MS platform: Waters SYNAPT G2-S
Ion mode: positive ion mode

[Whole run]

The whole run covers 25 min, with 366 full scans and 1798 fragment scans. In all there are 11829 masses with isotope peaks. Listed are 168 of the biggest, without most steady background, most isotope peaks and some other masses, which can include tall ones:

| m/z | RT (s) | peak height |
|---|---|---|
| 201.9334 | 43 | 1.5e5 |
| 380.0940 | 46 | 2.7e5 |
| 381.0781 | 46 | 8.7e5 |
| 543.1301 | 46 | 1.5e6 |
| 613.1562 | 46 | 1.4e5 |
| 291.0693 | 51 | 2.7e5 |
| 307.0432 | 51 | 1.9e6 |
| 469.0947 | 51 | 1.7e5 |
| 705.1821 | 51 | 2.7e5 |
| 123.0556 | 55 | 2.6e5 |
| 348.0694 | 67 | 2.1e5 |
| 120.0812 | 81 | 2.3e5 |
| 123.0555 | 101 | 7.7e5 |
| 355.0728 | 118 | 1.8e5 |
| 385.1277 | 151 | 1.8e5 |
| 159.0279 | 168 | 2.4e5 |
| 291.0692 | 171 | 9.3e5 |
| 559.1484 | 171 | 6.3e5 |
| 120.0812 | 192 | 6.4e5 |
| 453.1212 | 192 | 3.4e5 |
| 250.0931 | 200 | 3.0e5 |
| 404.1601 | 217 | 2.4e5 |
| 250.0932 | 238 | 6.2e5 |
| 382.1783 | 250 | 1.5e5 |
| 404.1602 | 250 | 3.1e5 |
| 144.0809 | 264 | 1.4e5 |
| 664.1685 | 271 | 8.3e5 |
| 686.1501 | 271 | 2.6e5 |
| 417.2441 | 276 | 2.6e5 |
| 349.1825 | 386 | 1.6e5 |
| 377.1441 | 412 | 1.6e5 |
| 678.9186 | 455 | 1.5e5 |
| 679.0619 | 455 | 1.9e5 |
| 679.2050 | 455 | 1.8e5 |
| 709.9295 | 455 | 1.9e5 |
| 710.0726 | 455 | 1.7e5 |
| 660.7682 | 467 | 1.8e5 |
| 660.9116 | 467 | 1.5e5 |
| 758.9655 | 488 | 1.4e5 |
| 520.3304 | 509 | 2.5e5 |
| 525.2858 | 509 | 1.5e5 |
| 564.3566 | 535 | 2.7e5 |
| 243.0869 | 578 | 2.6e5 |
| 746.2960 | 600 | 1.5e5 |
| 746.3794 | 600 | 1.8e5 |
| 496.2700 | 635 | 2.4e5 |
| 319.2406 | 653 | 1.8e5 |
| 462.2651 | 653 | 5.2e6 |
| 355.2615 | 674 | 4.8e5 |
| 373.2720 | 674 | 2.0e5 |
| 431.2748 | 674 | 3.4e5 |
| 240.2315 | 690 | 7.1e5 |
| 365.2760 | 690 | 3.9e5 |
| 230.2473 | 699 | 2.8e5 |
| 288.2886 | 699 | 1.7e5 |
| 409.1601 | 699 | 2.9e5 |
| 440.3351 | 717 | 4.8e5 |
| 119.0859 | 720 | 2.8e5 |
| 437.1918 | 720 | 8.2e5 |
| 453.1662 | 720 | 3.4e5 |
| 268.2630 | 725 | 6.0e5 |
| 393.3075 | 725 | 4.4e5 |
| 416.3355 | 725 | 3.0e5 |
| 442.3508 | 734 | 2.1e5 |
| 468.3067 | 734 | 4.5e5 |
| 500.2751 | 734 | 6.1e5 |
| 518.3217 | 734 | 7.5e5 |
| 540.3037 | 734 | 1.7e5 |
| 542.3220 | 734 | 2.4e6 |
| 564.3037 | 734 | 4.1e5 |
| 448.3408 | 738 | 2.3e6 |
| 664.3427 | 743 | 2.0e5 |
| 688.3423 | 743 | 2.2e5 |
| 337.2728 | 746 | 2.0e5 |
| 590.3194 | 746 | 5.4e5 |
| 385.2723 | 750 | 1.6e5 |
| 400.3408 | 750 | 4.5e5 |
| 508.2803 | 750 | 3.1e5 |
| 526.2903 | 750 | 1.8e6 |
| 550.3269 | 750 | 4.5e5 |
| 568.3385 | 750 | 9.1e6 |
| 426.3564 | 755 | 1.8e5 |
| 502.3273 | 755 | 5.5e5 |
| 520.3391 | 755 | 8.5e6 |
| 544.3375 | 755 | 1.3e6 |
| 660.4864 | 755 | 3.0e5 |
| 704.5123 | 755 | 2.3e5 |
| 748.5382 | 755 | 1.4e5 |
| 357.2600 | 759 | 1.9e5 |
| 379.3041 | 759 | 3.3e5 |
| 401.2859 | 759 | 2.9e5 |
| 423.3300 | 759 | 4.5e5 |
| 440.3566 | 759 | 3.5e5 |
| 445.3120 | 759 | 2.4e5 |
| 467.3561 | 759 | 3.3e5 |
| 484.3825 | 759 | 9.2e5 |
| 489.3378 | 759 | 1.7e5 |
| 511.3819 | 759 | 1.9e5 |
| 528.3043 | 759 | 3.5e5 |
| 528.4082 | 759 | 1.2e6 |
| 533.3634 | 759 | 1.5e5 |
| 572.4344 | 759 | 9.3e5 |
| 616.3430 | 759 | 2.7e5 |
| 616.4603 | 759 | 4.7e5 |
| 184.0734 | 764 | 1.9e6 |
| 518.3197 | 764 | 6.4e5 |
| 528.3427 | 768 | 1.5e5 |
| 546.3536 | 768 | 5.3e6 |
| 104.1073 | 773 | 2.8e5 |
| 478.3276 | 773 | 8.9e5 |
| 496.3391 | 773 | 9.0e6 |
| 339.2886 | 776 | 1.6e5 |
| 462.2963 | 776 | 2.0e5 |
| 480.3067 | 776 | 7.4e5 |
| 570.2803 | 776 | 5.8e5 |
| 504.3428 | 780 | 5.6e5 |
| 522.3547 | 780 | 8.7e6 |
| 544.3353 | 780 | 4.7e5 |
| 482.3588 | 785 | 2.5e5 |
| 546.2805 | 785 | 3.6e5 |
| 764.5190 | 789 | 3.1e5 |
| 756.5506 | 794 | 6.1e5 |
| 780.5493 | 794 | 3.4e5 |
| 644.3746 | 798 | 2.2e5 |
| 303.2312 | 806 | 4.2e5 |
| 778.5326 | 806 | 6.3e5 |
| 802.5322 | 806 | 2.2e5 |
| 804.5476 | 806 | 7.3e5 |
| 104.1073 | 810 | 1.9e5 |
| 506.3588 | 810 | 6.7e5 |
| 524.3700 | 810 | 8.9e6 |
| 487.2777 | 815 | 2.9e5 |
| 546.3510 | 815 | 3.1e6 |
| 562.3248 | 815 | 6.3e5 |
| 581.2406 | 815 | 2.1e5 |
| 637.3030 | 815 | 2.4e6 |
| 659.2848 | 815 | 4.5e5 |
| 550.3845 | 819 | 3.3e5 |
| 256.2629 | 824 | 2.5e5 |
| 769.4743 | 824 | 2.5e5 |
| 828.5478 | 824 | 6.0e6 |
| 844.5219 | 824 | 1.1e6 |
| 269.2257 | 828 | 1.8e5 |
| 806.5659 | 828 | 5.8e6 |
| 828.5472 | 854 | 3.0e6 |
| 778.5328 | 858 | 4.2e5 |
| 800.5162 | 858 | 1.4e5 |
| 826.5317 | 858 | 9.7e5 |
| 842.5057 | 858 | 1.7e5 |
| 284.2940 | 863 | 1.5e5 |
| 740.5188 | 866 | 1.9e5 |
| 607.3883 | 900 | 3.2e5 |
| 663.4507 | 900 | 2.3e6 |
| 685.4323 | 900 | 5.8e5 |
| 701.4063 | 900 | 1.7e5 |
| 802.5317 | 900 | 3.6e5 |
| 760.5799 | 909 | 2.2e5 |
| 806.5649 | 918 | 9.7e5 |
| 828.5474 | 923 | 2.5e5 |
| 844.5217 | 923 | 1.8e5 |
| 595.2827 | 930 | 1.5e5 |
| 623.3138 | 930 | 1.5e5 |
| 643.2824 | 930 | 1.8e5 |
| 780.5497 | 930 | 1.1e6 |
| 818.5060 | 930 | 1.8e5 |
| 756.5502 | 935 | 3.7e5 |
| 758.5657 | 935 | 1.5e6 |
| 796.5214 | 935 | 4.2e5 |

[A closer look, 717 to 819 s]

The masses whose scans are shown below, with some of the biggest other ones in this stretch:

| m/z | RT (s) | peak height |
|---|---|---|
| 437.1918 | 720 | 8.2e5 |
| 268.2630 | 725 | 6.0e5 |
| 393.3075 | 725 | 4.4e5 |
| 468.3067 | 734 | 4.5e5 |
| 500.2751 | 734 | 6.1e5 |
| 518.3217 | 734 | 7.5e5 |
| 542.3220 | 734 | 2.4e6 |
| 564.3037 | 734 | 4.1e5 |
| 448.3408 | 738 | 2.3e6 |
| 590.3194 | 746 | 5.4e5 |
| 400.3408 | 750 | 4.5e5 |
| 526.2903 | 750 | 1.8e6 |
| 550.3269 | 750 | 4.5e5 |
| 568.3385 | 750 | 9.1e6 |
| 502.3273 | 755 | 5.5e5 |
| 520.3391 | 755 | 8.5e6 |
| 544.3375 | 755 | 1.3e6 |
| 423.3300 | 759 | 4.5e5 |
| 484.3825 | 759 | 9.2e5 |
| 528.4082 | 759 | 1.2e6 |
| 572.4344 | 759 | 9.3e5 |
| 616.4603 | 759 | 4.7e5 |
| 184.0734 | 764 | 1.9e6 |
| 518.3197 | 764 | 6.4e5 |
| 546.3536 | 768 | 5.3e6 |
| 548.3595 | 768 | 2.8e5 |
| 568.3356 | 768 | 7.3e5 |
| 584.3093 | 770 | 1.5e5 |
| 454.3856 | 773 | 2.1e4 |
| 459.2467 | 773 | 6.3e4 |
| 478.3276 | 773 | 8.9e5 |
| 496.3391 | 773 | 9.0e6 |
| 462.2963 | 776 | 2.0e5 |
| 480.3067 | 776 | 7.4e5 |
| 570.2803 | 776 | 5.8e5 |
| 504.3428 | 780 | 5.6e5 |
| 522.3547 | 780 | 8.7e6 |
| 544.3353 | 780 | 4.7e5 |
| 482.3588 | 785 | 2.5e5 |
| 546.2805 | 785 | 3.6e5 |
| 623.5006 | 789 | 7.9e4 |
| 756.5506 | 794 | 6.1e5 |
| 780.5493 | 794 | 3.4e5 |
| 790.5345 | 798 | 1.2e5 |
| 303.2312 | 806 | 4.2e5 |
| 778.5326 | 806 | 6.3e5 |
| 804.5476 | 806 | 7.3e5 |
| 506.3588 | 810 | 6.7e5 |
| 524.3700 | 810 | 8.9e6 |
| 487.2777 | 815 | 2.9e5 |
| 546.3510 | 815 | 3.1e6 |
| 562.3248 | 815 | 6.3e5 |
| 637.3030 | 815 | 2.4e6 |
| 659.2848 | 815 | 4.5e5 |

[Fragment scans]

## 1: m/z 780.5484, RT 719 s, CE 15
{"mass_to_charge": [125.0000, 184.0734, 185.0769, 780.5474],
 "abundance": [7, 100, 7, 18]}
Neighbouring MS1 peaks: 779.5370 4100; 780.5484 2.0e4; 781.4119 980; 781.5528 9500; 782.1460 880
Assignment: phosphatidylcholine; PC 36:5; C44H78NO8P; [M+H]+. Only the total of carbons and double bonds is known.
Peak assignments:
  125.0000 = C2H6O4P+
  184.0734 = C5H15NO4P+
  780.5474 = C44H79NO8P+ (precursor)

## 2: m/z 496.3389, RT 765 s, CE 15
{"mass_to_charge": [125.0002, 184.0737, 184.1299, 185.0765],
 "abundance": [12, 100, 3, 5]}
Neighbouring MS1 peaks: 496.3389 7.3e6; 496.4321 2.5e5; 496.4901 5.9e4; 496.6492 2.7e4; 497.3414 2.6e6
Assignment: Composition C24H51NO7P+; not identified further. Likely class: Glycerophospholipids.
Peak assignments:
  125.0002 = C2H6O4P+
  184.0737 = C5H15NO4P+

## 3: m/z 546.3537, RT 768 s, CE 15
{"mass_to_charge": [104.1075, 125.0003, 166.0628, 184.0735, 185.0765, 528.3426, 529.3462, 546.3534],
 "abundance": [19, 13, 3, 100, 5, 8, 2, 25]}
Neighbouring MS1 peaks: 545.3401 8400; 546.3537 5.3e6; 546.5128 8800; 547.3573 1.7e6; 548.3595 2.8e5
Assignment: [M+H]+ of LPC 20:3, C28H52NO7P (rule-based lipid annotation). Double-bond position and branching are not determined.
Peak assignments:
  104.1075 = C5H14NO+
  125.0003 = C2H6O4P+
  184.0735 = C5H15NO4P+
  546.3534 = C28H53NO7P+ (precursor)

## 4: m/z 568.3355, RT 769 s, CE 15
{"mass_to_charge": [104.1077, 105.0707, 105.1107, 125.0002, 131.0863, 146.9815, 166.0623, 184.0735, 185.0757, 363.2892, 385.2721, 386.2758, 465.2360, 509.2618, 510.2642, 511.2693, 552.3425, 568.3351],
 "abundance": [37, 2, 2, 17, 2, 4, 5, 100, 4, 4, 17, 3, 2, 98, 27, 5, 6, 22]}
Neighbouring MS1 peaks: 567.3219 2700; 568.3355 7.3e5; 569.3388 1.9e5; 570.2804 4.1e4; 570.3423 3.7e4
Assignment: Elutes with scan 3, and together they fit one molecule, C28H52NO7P, as [M+H]+ there and [M+Na]+ here. That would make the ion C28H52NNaO7P+.
Peak assignments:
  104.1077 = C5H14NO+
  568.3351 = C28H52NNaO7P+ (precursor)

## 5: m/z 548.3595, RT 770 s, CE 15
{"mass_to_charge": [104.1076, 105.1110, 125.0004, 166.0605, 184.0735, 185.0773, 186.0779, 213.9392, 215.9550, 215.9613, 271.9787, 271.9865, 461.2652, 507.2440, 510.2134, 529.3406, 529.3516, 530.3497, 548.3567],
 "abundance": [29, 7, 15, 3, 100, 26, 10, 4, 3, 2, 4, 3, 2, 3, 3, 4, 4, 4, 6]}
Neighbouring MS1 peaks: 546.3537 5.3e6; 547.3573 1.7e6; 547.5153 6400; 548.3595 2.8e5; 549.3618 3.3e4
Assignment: A weak lead: LPC 20:3, C28H52NO7P, [M+H]+. What was isolated is the M+2 isotope of that ion.

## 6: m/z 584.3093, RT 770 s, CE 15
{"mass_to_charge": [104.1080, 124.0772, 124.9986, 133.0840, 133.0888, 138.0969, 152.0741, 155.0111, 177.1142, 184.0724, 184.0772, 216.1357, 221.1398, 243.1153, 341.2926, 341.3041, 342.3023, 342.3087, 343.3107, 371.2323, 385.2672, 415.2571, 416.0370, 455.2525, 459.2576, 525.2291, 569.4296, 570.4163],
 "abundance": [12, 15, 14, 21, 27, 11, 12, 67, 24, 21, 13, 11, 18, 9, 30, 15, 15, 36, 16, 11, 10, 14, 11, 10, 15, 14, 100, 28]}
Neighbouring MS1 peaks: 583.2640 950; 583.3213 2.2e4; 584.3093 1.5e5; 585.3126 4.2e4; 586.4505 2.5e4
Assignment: Composition C28H52KNO7P+; not identified further. Another ion of the same compound would help confirm this.

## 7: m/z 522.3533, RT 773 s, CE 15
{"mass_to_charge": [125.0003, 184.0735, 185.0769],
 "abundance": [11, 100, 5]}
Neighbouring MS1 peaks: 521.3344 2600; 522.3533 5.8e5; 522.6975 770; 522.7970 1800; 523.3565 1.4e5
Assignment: Composition C26H53NO7P+; not identified further.
Peak assignments:
  125.0003 = C2H6O4P+
  184.0735 = C5H15NO4P+

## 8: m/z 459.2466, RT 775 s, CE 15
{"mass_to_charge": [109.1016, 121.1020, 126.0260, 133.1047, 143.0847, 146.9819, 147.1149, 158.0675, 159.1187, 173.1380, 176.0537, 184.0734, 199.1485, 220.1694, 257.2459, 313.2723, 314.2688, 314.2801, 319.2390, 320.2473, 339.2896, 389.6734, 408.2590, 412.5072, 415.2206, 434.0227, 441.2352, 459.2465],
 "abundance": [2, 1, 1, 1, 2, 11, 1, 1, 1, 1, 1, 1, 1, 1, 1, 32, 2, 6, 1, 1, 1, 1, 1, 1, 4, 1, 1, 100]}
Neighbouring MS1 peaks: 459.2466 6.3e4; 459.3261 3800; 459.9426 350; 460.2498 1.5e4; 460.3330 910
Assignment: Composition C21H41NaO7P+; not identified further. Another ion of the same compound would help confirm this.

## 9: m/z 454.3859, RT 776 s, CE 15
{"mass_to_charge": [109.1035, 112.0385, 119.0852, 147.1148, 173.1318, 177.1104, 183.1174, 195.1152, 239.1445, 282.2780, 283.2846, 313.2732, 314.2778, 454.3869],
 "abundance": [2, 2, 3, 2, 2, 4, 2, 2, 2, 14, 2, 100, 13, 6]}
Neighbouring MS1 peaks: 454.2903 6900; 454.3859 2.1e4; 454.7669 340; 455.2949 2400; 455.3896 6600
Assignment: Tentative formulas, best first: C27H52NO4+ 0.48.

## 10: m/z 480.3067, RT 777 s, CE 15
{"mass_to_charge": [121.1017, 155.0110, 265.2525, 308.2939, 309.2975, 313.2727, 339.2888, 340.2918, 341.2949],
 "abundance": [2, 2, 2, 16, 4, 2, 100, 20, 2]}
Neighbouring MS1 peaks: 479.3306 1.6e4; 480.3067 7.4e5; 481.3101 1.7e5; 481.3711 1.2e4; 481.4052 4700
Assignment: lysophosphatidylethanolamine; LPE 18:1; C23H46NO7P; [M+H]+.
Peak assignments:
  308.2939 = C20H38NO+
  339.2888 = C21H39O3+

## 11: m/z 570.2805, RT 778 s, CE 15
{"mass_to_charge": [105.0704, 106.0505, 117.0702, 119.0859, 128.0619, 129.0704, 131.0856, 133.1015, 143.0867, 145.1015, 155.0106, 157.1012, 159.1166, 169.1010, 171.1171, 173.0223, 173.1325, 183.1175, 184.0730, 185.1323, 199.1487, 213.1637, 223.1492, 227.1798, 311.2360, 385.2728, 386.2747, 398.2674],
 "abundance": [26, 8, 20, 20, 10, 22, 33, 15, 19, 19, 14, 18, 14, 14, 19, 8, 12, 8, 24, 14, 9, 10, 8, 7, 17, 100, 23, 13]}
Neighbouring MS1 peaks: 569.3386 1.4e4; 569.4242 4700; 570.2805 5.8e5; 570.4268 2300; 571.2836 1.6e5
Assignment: [M+H]+ of C28H44NO9P. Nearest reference: LPS 22:6; the fit is partial.
Peak assignments:
  105.0704 = C8H9+
  106.0505 = C3H8NO3+
  117.0702 = C9H9+
  119.0859 = C9H11+
  129.0704 = C10H9+
  131.0856 = C10H11+
  133.1015 = C10H13+
  143.0867 = C11H11+
  145.1015 = C11H13+
  155.0106 = C3H8O5P+
  157.1012 = C12H13+
  159.1166 = C12H15+
  169.1010 = C13H13+
  171.1171 = C13H15+
  173.1325 = C13H17+
  183.1175 = C14H15+
  185.1323 = C14H17+
  199.1487 = C15H19+
  213.1637 = C16H21+
  223.1492 = C17H19+
  227.1798 = C17H23+

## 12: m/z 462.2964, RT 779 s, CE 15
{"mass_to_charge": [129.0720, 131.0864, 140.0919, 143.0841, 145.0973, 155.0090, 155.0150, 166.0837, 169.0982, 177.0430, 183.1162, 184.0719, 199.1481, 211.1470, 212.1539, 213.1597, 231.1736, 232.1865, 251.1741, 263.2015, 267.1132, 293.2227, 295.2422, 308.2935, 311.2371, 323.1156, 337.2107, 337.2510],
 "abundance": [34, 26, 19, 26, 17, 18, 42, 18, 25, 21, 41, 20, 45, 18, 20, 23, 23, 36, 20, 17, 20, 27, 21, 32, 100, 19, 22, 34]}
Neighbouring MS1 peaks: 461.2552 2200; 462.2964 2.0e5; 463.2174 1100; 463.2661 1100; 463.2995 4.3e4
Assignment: Best ion formula, uncertain: C23H45NO6P+. Another ion of the same compound would help confirm this.

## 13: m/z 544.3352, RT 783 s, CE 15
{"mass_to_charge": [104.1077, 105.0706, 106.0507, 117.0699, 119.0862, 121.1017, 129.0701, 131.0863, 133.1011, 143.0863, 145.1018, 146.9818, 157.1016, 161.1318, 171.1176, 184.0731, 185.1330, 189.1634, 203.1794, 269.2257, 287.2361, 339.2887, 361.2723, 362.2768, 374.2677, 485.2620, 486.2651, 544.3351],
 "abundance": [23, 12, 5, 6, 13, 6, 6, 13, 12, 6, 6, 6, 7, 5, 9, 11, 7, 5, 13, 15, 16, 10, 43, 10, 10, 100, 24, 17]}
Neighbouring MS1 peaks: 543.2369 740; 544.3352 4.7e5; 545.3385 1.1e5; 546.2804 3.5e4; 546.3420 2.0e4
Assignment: Composition C26H52NNaO7P+; not identified further. Another ion of the same compound would help confirm this.
Peak assignments:
  104.1077 = C5H14NO+
  105.0706 = C8H9+
  106.0507 = C3H8NO3+
  117.0699 = C9H9+
  119.0862 = C9H11+
  121.1017 = C9H13+
  129.0701 = C10H9+
  131.0863 = C10H11+
  133.1011 = C10H13+
  143.0863 = C11H11+
  145.1018 = C11H13+
  146.9818 = C2H5NaO4P+
  157.1016 = C12H13+
  161.1318 = C12H17+
  171.1176 = C13H15+
  185.1330 = C14H17+
  189.1634 = C14H21+
  203.1794 = C15H23+
  361.2723 = C21H38NaO3+
  544.3351 = C26H52NNaO7P+ (precursor)

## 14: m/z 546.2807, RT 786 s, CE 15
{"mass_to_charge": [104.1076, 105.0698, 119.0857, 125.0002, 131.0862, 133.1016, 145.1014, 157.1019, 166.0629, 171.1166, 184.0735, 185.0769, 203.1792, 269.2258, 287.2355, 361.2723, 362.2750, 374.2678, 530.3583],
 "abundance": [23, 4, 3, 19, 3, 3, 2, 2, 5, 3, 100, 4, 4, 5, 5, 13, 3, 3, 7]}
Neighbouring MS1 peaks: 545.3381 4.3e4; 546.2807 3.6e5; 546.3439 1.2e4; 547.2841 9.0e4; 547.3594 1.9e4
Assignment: Ion C26H45NO9P+, likely [M+H]+ of C26H44NO9P; structure open.
Peak assignments:
  104.1076 = C5H14NO+
  105.0698 = C8H9+
  125.0002 = C2H6O4P+
  166.0629 = C5H13NO3P+
  184.0735 = C5H15NO4P+
  269.2258 = C20H29+

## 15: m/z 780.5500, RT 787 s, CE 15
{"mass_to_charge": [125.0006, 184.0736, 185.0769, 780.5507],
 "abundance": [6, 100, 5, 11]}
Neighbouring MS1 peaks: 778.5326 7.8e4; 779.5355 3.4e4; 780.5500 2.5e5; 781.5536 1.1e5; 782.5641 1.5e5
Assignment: Ion C44H79NO8P+, likely [M+H]+ of C44H78NO8P; structure open.
Peak assignments:
  125.0006 = C2H6O4P+
  184.0736 = C5H15NO4P+
  780.5507 = C44H79NO8P+ (precursor)

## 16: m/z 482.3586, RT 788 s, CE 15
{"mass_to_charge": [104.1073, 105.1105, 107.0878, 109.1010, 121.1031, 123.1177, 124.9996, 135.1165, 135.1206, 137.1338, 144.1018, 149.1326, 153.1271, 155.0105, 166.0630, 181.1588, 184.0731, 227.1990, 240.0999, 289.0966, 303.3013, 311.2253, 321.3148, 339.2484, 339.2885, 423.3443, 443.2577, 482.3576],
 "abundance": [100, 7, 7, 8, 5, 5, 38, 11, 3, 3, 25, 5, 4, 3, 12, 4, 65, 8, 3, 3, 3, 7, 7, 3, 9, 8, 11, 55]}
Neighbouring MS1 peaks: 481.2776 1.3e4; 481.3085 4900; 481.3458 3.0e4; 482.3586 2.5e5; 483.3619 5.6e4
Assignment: Likely the lipid LPC O-16:0 (C24H52NO6P, [M+H]+). A better scan would help confirm this.
Peak assignments:
  104.1073 = C5H14NO+
  109.1010 = C8H13+
  123.1177 = C9H15+
  124.9996 = C2H6O4P+
  135.1165 = C10H15+
  144.1018 = C7H14NO2+
  149.1326 = C11H17+
  166.0630 = C5H13NO3P+
  184.0731 = C5H15NO4P+
  321.3148 = C22H41O+
  339.2885 = C21H39O3+
  482.3576 = C24H53NO6P+ (precursor)

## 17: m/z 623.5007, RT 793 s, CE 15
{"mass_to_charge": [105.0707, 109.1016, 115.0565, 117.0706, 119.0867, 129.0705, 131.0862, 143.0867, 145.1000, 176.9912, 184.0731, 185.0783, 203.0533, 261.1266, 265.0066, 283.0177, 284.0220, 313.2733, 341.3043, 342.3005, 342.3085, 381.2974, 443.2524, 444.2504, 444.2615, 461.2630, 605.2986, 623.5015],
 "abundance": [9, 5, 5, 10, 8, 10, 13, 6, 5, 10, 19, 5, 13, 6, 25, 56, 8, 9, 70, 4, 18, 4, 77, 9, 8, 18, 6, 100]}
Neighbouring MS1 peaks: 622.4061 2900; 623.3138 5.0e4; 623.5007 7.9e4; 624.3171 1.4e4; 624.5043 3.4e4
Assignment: Fragments with one fitting formula: 131.0862 C10H11+, 129.0705 C10H9+, 117.0706 C9H9+, 109.1016 C8H13+, 105.0707 C8H9+.

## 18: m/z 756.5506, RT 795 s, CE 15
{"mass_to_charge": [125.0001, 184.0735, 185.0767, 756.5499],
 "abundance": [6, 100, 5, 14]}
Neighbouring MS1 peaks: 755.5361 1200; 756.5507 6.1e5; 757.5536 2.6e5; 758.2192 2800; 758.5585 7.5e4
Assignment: Ion C42H79NO8P+, likely [M+H]+ of C42H78NO8P; structure open. Likely class: Glycerophospholipids.
Peak assignments:
  125.0001 = C2H6O4P+
  184.0735 = C5H15NO4P+
  756.5499 = C42H79NO8P+ (precursor)

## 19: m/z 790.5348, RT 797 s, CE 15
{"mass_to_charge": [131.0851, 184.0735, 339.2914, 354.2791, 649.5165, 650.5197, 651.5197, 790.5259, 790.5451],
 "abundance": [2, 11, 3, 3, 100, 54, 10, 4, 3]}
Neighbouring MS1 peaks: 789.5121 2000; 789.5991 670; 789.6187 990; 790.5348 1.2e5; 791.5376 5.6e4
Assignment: Composition C45H77NO8P+; not identified further.

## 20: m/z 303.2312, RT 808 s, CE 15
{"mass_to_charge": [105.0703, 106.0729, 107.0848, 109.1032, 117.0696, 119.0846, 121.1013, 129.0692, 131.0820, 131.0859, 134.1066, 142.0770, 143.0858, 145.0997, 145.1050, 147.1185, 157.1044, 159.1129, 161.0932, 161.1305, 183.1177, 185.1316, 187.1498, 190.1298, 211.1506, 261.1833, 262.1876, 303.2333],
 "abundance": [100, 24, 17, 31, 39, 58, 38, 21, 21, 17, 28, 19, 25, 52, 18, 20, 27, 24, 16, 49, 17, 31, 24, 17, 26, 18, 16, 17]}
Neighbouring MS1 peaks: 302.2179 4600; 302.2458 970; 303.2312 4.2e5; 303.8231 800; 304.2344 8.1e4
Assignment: Composition C20H31O2+; not identified further. A better scan would help confirm this. Some main peaks are unassigned, so the spectrum may be mixed.

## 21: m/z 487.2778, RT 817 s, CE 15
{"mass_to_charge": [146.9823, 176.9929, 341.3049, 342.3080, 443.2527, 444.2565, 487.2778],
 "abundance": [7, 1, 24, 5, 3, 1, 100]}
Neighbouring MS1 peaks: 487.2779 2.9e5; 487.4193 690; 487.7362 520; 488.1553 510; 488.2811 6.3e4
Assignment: Ion C23H45NaO7P+, likely [M+Na]+ of C23H45O7P; structure open.
Peak assignments:
  146.9823 = C2H5NaO4P+
  341.3049 = C21H41O3+
  443.2527 = C21H41NaO6P+ (loss of C2H4O)
  487.2778 = C23H45NaO7P+ (precursor)
Structure candidates for C23H45O7P [M+Na]+, most likely first:
  CCCCCCCCCCCCCCCCCC(=O)OCC(O)COP1(=O)OCCO1 (in silico), p=19%
  not listed, p=81%

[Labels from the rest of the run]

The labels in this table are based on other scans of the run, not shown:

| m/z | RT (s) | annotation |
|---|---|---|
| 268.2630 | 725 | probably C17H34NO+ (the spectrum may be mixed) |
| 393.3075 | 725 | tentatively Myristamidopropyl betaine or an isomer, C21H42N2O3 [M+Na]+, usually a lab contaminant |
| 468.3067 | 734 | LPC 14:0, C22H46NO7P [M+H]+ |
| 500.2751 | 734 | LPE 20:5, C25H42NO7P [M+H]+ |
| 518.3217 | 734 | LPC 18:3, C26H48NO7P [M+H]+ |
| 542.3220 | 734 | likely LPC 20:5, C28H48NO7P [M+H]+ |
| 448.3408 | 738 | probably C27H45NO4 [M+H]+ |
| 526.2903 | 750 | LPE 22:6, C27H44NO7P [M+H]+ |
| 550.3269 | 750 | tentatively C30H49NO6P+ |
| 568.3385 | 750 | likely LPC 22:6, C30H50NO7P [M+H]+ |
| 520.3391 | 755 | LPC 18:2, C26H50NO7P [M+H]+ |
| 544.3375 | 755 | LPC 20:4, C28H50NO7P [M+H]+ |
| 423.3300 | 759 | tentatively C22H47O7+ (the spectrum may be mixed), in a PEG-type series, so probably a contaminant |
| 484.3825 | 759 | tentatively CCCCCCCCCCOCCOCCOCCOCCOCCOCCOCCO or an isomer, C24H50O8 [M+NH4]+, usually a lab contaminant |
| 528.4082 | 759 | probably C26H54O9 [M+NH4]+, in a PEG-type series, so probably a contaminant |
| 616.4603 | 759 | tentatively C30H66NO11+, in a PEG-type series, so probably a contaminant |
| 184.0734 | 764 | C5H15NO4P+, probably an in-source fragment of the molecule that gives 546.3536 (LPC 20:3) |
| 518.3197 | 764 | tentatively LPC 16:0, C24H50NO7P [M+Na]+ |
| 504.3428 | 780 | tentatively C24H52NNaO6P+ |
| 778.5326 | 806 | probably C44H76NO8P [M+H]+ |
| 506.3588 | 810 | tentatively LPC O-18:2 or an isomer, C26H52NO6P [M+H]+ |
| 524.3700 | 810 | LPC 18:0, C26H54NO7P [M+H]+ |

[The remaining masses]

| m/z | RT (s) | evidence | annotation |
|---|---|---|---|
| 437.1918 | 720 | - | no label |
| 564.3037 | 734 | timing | probably [M+Na]+ of the molecule that gives 542.3220 (likely LPC 20:5) |
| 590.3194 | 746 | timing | probably [M+Na]+ of the molecule that gives 568.3385 (likely LPC 22:6) |
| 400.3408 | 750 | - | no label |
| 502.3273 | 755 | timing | probably [M+H-H2O]+ of the molecule that gives 520.3391 (LPC 18:2) |
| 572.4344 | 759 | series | probably a PEG-type polymer or detergent, one of a series 44.026 Da apart in neutral mass |
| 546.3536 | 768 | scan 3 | LPC 20:3, C28H52NO7P [M+H]+ |
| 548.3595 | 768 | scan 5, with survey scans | probably an isotope peak of 546.3536 |
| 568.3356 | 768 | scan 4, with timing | probably [M+Na]+ of the molecule that gives 546.3536 (LPC 20:3) |
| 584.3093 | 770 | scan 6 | probably C28H52KNO7P+ |
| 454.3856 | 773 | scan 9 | no label |
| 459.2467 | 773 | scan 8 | probably C21H41NaO7P+ |
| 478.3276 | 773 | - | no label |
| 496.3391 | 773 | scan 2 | C24H51NO7P+ |
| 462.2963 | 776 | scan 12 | tentatively C23H45NO6P+ |
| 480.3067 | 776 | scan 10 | LPE 18:1, C23H46NO7P [M+H]+ |
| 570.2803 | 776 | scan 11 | tentatively LPS 22:6 or an isomer, C28H44NO9P [M+H]+ |
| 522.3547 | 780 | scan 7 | C26H53NO7P+ |
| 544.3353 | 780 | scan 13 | probably C26H52NNaO7P+ |
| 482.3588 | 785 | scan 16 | likely LPC O-16:0, C24H52NO6P [M+H]+ |
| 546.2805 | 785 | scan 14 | probably C26H44NO9P [M+H]+ |
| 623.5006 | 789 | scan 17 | no label |
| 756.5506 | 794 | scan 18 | probably C42H78NO8P [M+H]+ |
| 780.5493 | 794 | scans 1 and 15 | PC 36:5, C44H78NO8P [M+H]+ |
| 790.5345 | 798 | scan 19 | probably C45H77NO8P+ |
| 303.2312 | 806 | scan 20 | probably C20H31O2+ (the spectrum may be mixed) |
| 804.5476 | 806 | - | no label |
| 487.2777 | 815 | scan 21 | probably C23H45O7P [M+Na]+ |
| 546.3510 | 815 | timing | probably [M+Na]+ of the molecule that gives 524.3700 (LPC 18:0) |
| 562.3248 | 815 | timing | probably [M+K]+ of the molecule that gives 524.3700 (LPC 18:0) |
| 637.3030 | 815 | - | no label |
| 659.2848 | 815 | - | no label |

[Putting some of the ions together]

- At 734 s, 2 masses probably come from one molecule, likely LPC 20:5 (C28H48NO7P): 542.3220 [M+H]+ and 564.3037 [M+Na]+.
- At 750 s, 2 masses probably come from one molecule, likely LPC 22:6 (C30H50NO7P): 568.3385 [M+H]+ and 590.3194 [M+Na]+.
- At 755 s, 2 masses probably come from one molecule, LPC 18:2 (C26H50NO7P): 520.3391 [M+H]+ and 502.3273 [M+H-H2O]+.
- At 768 s, 3 masses probably come from one molecule, LPC 20:3 (C28H52NO7P): 546.3536 [M+H]+, 568.3356 [M+Na]+ and 184.0734 fragment.
- At 810 s, 3 masses probably come from one molecule, LPC 18:0 (C26H54NO7P): 524.3700 [M+H]+, 546.3510 [M+Na]+ and 562.3248 [M+K]+.